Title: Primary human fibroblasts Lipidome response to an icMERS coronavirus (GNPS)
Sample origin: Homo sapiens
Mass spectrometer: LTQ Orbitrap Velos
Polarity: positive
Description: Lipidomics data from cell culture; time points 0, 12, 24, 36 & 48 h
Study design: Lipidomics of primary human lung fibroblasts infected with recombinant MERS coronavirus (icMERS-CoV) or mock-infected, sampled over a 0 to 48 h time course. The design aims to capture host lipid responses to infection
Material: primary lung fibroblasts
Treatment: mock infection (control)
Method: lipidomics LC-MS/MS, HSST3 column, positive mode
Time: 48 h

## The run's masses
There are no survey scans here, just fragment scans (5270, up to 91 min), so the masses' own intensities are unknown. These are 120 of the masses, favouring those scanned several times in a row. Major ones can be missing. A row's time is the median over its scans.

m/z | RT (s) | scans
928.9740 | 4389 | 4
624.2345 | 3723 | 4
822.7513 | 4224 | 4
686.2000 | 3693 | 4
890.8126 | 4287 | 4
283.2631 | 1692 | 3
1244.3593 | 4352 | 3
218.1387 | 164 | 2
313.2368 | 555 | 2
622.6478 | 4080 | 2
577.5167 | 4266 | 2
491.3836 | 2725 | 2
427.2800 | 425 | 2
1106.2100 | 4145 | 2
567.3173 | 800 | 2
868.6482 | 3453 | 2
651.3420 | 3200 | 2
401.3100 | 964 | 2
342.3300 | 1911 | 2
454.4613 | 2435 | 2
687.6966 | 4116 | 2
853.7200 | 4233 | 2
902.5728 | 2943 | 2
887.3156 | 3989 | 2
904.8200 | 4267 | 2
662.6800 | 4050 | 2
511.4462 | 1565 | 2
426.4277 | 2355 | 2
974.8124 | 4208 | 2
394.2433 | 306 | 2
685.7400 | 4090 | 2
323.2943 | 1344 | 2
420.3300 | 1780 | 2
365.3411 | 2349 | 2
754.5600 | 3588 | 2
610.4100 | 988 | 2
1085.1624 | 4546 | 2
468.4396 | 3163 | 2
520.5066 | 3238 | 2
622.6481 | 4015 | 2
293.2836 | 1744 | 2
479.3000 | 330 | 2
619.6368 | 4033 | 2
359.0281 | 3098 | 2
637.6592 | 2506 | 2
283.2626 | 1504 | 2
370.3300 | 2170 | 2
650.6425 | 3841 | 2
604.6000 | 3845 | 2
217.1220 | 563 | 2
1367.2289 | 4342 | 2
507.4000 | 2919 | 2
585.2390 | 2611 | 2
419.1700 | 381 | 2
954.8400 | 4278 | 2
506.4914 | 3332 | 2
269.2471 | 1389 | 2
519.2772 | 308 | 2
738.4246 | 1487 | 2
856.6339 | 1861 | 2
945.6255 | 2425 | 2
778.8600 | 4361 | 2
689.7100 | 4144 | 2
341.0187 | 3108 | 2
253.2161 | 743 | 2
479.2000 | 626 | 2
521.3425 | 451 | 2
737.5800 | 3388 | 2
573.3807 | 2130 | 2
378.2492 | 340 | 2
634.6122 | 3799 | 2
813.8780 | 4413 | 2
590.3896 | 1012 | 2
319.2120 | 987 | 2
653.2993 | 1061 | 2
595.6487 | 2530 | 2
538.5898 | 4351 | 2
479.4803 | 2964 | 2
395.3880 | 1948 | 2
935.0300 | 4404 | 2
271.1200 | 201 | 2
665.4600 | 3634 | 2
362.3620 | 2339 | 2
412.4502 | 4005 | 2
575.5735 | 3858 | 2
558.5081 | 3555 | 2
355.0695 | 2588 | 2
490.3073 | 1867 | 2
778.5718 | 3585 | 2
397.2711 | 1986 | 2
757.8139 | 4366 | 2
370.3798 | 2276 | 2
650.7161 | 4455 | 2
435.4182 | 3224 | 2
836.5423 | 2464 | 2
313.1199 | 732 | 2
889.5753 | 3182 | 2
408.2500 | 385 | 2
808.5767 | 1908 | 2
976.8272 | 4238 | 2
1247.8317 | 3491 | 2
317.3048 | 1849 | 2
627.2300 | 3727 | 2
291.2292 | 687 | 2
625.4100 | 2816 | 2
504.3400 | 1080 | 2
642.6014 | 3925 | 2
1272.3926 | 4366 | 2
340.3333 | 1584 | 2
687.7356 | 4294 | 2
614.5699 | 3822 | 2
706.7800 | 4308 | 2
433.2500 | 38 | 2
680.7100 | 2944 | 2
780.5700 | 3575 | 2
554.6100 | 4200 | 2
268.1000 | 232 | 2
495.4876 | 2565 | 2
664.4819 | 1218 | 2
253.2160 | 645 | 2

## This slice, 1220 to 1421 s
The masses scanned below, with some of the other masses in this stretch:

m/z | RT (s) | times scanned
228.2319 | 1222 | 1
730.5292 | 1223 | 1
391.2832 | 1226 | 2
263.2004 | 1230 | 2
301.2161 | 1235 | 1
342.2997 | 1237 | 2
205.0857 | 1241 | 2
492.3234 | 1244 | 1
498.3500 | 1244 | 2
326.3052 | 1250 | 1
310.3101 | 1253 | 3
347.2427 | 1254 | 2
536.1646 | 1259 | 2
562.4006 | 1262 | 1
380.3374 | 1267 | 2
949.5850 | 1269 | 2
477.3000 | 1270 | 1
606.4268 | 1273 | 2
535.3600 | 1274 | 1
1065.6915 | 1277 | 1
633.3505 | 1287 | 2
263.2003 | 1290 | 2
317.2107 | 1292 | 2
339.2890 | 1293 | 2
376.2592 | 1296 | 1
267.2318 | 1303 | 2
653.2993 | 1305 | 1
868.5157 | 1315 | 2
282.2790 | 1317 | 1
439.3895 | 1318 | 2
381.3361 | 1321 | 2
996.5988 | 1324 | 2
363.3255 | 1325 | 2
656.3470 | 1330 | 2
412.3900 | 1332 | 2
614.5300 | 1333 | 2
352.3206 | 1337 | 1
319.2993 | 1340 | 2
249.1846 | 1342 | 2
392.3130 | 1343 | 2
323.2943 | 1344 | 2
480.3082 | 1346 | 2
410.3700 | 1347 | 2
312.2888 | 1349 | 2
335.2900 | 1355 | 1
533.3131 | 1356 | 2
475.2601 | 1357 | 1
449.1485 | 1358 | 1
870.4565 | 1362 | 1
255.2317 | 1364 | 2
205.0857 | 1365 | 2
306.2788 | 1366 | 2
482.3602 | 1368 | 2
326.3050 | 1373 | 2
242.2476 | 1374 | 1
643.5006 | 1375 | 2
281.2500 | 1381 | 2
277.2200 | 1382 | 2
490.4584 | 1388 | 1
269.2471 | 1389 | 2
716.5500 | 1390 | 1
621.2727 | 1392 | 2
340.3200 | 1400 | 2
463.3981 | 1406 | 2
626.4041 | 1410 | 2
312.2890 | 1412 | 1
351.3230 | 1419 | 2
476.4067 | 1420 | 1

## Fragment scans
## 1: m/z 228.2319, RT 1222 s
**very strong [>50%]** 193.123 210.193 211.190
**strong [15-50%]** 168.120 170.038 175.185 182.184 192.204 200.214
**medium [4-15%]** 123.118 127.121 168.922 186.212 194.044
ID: Best ion formula, uncertain: C14H30NO+. This scan alone may not settle the call.

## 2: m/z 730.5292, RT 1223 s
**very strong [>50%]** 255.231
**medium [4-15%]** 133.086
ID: Likely formula C36H72O13 ([M+NH4]+, ion C36H76NO13+). Estimated probability 0.99. Likely class: Fatty Acyls.
Structure candidates for C36H72O13 [M+NH4]+, most likely first: CCCCCCCCCCCCCC(=O)OCCOCCOCCOCCOCCOCCOCCOCCOCCOCCOCCO 0.51; something else 0.49
Peak formulas, by exact mass: m/z 255.231 C16H31O2+; m/z 133.086 C6H13O3+

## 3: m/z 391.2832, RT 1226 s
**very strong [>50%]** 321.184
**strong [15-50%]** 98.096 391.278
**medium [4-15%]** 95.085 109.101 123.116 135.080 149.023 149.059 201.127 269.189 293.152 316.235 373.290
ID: Best ion formula, uncertain: C24H39O4+. This scan alone may not settle the call. Much of the strong signal is not assigned to this ion.

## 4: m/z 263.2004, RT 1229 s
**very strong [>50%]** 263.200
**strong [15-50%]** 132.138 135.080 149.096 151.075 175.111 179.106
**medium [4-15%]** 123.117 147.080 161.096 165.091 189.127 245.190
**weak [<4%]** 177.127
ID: Ion formula C17H27O2+; adduct and structure open. Estimated probability 0.99.
Peak formulas, by exact mass: m/z 263.200 C17H27O2+ (precursor); m/z 245.190 C17H25O+ (loss of H2O); m/z 189.127 C13H17O+ (loss of C4H10O); m/z 179.106 C11H15O2+ (loss of C6H12); m/z 177.127 C12H17O+ (loss of C5H10O); m/z 175.111 C12H15O+ (loss of C5H12O); m/z 165.091 C10H13O2+ (loss of C7H14); m/z 161.096 C11H13O+; m/z 151.075 C9H11O2+; m/z 149.096 C10H13O+; m/z 147.080 C10H11O+; m/z 135.080 C9H11O+; m/z 123.117 C9H15+

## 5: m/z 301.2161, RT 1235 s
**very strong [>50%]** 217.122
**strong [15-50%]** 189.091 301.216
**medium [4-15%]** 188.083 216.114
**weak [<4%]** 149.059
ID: Ion formula C20H29O2+; adduct and structure open. Estimated probability 1.00.
Peak formulas, by exact mass: m/z 301.216 C20H29O2+ (precursor); m/z 217.122 C14H17O2+ (loss of C6H12); m/z 189.091 C12H13O2+

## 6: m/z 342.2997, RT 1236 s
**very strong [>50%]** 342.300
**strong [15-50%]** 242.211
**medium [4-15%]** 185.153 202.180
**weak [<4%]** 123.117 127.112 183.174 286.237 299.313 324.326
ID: Likely formula C20H39NO3 ([M+H]+, ion C20H40NO3+). Estimated probability 0.95.
Structure candidates for C20H39NO3 [M+H]+, most likely first: CCCCCCCCC(=O)OCCN1C(C)(C)CC(O)CC1(C)C (in silico) 0.15; something else 0.85
Peak formulas, by exact mass: m/z 342.300 C20H40NO3+ (precursor); m/z 286.237 C16H32NO3+ (loss of C4H8); m/z 242.211 C14H28NO2+; m/z 202.180 C11H24NO2+; m/z 185.153 C11H21O2+; m/z 183.174 C12H23O+; m/z 123.117 C9H15+

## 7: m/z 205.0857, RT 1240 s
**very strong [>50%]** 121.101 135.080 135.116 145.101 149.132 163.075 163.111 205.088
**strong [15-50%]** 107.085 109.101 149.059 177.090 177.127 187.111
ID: Ion formula C12H13O3+; adduct and structure open. Estimated probability 0.94.
Peak formulas, by exact mass: m/z 205.088 C12H13O3+ (precursor); m/z 177.090 C11H13O2+ (loss of CO); m/z 163.075 C10H11O2+ (loss of C2H2O); m/z 149.059 C9H9O2+ (loss of C3H4O); m/z 135.080 C9H11O+ (loss of C3H2O2); m/z 121.101 C9H13+ (loss of C3O3); m/z 107.085 C8H11+ (loss of C4H2O3)

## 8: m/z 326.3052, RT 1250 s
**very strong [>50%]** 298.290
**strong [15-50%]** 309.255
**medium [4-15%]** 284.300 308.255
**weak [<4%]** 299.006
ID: Best ion formula, uncertain: C20H40NO2+. This scan alone may not settle the call.

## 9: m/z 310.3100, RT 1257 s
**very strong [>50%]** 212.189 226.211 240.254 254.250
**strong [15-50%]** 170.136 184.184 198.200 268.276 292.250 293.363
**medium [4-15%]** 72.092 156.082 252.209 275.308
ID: Best ion formula, uncertain: C20H40NO+. This scan alone may not settle the call. Much of the strong signal is not assigned to this ion.

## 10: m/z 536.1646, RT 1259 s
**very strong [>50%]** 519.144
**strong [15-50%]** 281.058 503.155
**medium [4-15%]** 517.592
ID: Likely siloxane background ion. This scan alone may not settle the call. Estimated probability 0.93.

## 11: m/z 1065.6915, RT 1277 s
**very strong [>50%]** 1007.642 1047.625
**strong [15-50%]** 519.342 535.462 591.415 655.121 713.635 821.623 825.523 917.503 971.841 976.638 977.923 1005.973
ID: Best ion formula, uncertain: C52H104N2NaO14P2+. This ion alone may not settle the call.

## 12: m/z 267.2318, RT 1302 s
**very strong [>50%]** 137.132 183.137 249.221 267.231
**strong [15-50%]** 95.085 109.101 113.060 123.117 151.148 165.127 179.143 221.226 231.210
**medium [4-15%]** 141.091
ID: Likely formula C17H30O2 ([M+H]+, ion C17H31O2+). Estimated probability 0.75.
Structure candidates for C17H30O2 [M+H]+, most likely first: 4-dodecyl-2-methyl-2H-furan-5-one, CCCCCCCCCCCCC1=CC(C)OC1=O 0.11; Capensifuranone, CCCC(C)CC(C)CC(C)C1OC(=O)C(C)=C1C 0.07; 2-heptyl-4-hexyl-2H-furan-5-one, CCCCCCCC1C=C(CCCCCC)C(=O)O1 0.06; something else 0.76
Peak formulas, by exact mass: m/z 267.231 C17H31O2+ (precursor); m/z 249.221 C17H29O+ (loss of H2O); m/z 231.210 C17H27+ (loss of 2 H2O); m/z 221.226 C16H29+ (loss of CH2O2); m/z 183.137 C11H19O2+ (loss of C6H12); m/z 179.143 C12H19O+ (loss of C5H12O); m/z 165.127 C11H17O+; m/z 151.148 C11H19+; m/z 141.091 C8H13O2+; m/z 137.132 C10H17+; m/z 123.117 C9H15+; m/z 113.060 C6H9O2+; m/z 109.101 C8H13+; m/z 95.085 C7H11+

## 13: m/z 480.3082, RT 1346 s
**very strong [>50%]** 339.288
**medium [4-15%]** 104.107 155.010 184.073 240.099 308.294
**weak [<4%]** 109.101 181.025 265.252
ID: Ion formula C23H47NO7P+; adduct and structure open. Estimated probability 1.00.
Peak formulas, by exact mass: m/z 339.288 C21H39O3+; m/z 308.294 C20H38NO+; m/z 240.099 C8H19NO5P+; m/z 184.073 C5H15NO4P+; m/z 155.010 C3H8O5P+; m/z 104.107 C5H14NO+

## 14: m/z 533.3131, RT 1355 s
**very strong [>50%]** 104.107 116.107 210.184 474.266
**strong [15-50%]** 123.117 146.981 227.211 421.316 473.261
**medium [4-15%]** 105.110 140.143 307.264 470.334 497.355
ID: By mass alone: 140.143 C9H18N+, 123.117 C9H15+, 104.107 C5H14NO+. Possible markers: 104.107 (choline).

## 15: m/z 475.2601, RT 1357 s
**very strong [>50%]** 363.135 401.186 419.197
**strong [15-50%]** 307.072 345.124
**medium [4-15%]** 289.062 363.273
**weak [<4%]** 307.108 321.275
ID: Tentative formulas, best first: C26H39N2O4S+, score 0.33. Mass differences fit C4H8 to 419.197.

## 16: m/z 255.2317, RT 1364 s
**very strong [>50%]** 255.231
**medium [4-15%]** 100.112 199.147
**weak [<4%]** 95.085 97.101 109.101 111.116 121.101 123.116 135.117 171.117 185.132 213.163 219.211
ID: Best ion formula, uncertain: C16H31O2+.

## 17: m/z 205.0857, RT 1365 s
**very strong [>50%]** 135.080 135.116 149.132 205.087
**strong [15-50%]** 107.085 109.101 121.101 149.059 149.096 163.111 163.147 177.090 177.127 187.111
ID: Ion formula C12H13O3+; adduct and structure open.

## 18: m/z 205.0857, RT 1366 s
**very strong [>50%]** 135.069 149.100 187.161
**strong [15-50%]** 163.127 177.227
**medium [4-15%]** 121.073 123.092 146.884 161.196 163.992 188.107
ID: Ion formula C12H13O3+; adduct and structure open. This scan alone may not settle the call. Much of the strong signal is not assigned to this ion.

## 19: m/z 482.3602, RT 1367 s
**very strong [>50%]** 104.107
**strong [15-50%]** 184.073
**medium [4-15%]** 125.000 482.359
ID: LPC O-16:0, C24H52NO6P, [M+H]+ (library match). Could also be PC O-16:0.
Peak formulas, by exact mass: m/z 482.359 C24H53NO6P+ (precursor); m/z 184.073 C5H15NO4P+; m/z 125.000 C2H6O4P+; m/z 104.107 C5H14NO+

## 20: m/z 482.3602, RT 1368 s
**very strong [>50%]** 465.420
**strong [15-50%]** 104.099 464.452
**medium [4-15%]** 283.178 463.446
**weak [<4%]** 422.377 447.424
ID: Ion formula C24H53NO6P+; adduct and structure open. This scan alone may not settle the call. Much of the strong signal is not assigned to this ion.

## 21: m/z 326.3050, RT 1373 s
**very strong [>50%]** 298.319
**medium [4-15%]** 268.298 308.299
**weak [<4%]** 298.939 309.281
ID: Ion formula C20H40NO2+; adduct and structure open. This scan alone may not settle the call. Much of the strong signal is not assigned to this ion.

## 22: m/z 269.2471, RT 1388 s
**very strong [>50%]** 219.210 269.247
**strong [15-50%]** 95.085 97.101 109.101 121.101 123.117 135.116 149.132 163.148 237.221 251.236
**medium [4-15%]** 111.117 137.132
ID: Likely formula C17H32O2 ([M+H]+, ion C17H33O2+). Estimated probability 0.71.
Peak formulas, by exact mass: m/z 269.247 C17H33O2+ (precursor); m/z 251.236 C17H31O+ (loss of H2O); m/z 237.221 C16H29O+ (loss of CH4O); m/z 219.210 C16H27+; m/z 137.132 C10H17+; m/z 135.116 C10H15+; m/z 123.117 C9H15+; m/z 121.101 C9H13+; m/z 111.117 C8H15+; m/z 109.101 C8H13+; m/z 97.101 C7H13+; m/z 95.085 C7H11+

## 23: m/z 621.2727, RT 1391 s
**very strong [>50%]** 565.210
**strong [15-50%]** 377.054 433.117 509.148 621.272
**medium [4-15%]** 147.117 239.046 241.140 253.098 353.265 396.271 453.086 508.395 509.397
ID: Mass differences fit C4H8 to 565.210. By mass alone: 147.117 C11H15+.

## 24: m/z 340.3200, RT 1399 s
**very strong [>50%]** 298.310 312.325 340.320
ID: Ion formula C21H42NO2+; adduct and structure open. Estimated probability 1.00.
Peak formulas, by exact mass: m/z 340.320 C21H42NO2+ (precursor); m/z 312.325 C20H42NO+ (loss of CO); m/z 298.310 C19H40NO+ (loss of C2H2O)

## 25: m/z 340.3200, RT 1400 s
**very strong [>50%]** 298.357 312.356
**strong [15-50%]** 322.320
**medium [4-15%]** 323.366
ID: Ion formula C21H42NO2+; adduct and structure open. This scan alone may not settle the call. Much of the strong signal is not assigned to this ion.

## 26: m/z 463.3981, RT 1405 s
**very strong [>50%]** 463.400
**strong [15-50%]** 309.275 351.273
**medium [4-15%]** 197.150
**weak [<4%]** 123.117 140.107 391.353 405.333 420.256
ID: Tentative formulas, best first: C27H51N4O2+, score 0.17.

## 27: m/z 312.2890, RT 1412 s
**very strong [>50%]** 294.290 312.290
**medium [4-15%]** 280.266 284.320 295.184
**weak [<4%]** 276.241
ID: Best ion formula, uncertain: C19H38NO2+. Much of the strong signal is not assigned to this ion.

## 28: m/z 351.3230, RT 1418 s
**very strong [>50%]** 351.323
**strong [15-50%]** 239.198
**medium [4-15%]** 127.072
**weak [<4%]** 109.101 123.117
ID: Likely formula C19H38N6 ([M+H]+, ion C19H39N6+). Estimated probability 0.80.
Structure candidates for C19H38N6 [M+H]+, most likely first: CC(C)(C)CC(C)(C)Nc1nc(N)nc(NC(C)(C)CC(C)(C)C)n1 (in silico) 0.18; something else 0.82
Peak formulas, by exact mass: m/z 351.323 C19H39N6+ (precursor); m/z 239.198 C11H23N6+; m/z 109.101 C8H13+

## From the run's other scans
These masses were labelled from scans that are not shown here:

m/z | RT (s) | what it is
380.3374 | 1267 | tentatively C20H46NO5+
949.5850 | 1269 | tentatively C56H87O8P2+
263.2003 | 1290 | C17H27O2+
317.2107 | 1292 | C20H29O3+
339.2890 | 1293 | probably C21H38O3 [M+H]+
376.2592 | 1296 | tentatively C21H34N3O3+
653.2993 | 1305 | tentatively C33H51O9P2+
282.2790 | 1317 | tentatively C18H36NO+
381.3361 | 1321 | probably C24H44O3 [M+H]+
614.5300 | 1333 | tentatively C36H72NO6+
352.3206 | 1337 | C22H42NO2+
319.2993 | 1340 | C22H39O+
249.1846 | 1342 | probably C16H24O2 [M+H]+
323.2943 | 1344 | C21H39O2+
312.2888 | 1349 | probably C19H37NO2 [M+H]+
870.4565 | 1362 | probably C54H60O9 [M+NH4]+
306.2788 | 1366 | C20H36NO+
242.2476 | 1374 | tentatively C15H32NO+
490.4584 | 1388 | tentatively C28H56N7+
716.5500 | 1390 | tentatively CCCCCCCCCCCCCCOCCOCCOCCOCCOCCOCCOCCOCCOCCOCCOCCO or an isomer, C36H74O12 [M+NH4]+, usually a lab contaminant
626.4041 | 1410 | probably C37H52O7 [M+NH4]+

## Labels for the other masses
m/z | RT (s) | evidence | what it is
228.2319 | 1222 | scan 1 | tentatively C14H30NO+
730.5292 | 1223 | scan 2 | probably C36H72O13 [M+NH4]+
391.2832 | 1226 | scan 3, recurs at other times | tentatively C24H39O4+ (the spectrum may be mixed) (perhaps background, or a peak's tail)
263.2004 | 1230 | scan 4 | C17H27O2+
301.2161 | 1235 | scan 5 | C20H29O2+
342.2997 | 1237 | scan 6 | probably C20H39NO3 [M+H]+
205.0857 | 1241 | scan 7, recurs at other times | C12H13O3+ (perhaps background, or a peak's tail)
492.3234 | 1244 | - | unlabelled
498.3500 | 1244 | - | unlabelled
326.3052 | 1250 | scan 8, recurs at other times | tentatively C20H40NO2+ (perhaps background, or a peak's tail)
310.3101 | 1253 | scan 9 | tentatively C20H40NO+ (the spectrum may be mixed)
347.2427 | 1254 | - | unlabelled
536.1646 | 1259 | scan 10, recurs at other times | probably a siloxane background ion (perhaps background, or a peak's tail)
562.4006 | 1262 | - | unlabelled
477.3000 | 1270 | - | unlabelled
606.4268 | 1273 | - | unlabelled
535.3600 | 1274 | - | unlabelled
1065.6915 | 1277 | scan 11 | tentatively C52H104N2NaO14P2+
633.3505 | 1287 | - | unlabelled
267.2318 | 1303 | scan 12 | probably C17H30O2 [M+H]+
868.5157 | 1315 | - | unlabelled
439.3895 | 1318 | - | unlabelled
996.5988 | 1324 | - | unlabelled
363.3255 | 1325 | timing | probably [M+H-H2O]+ of the molecule that gives 381.3361 (C24H44O3)
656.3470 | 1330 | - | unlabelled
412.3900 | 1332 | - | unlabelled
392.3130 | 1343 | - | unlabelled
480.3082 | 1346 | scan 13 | C23H47NO7P+
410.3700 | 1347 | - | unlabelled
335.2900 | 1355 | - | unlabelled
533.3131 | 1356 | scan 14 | unlabelled
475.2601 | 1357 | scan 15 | unlabelled
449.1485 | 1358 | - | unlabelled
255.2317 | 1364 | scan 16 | tentatively C16H31O2+
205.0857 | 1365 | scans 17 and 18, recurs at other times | probably C12H13O3+ (perhaps background, or a peak's tail)
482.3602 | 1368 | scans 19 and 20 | putatively LPC O-16:0 or an isomer, C24H52NO6P [M+H]+
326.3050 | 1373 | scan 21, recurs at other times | probably C20H40NO2+ (the spectrum may be mixed) (perhaps background, or a peak's tail)
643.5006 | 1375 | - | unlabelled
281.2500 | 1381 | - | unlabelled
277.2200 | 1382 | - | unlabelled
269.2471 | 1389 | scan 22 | probably C17H32O2 [M+H]+
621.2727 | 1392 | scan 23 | unlabelled
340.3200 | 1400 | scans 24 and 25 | C21H42NO2+
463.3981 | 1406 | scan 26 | unlabelled
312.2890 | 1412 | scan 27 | tentatively C19H38NO2+ (the spectrum may be mixed)
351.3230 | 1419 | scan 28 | probably C19H38N6 [M+H]+
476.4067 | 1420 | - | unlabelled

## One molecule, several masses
- At 1321 s, 2 masses probably come from one molecule, C24H44O3: 381.3361 [M+H]+ and 363.3255 [M+H-H2O]+.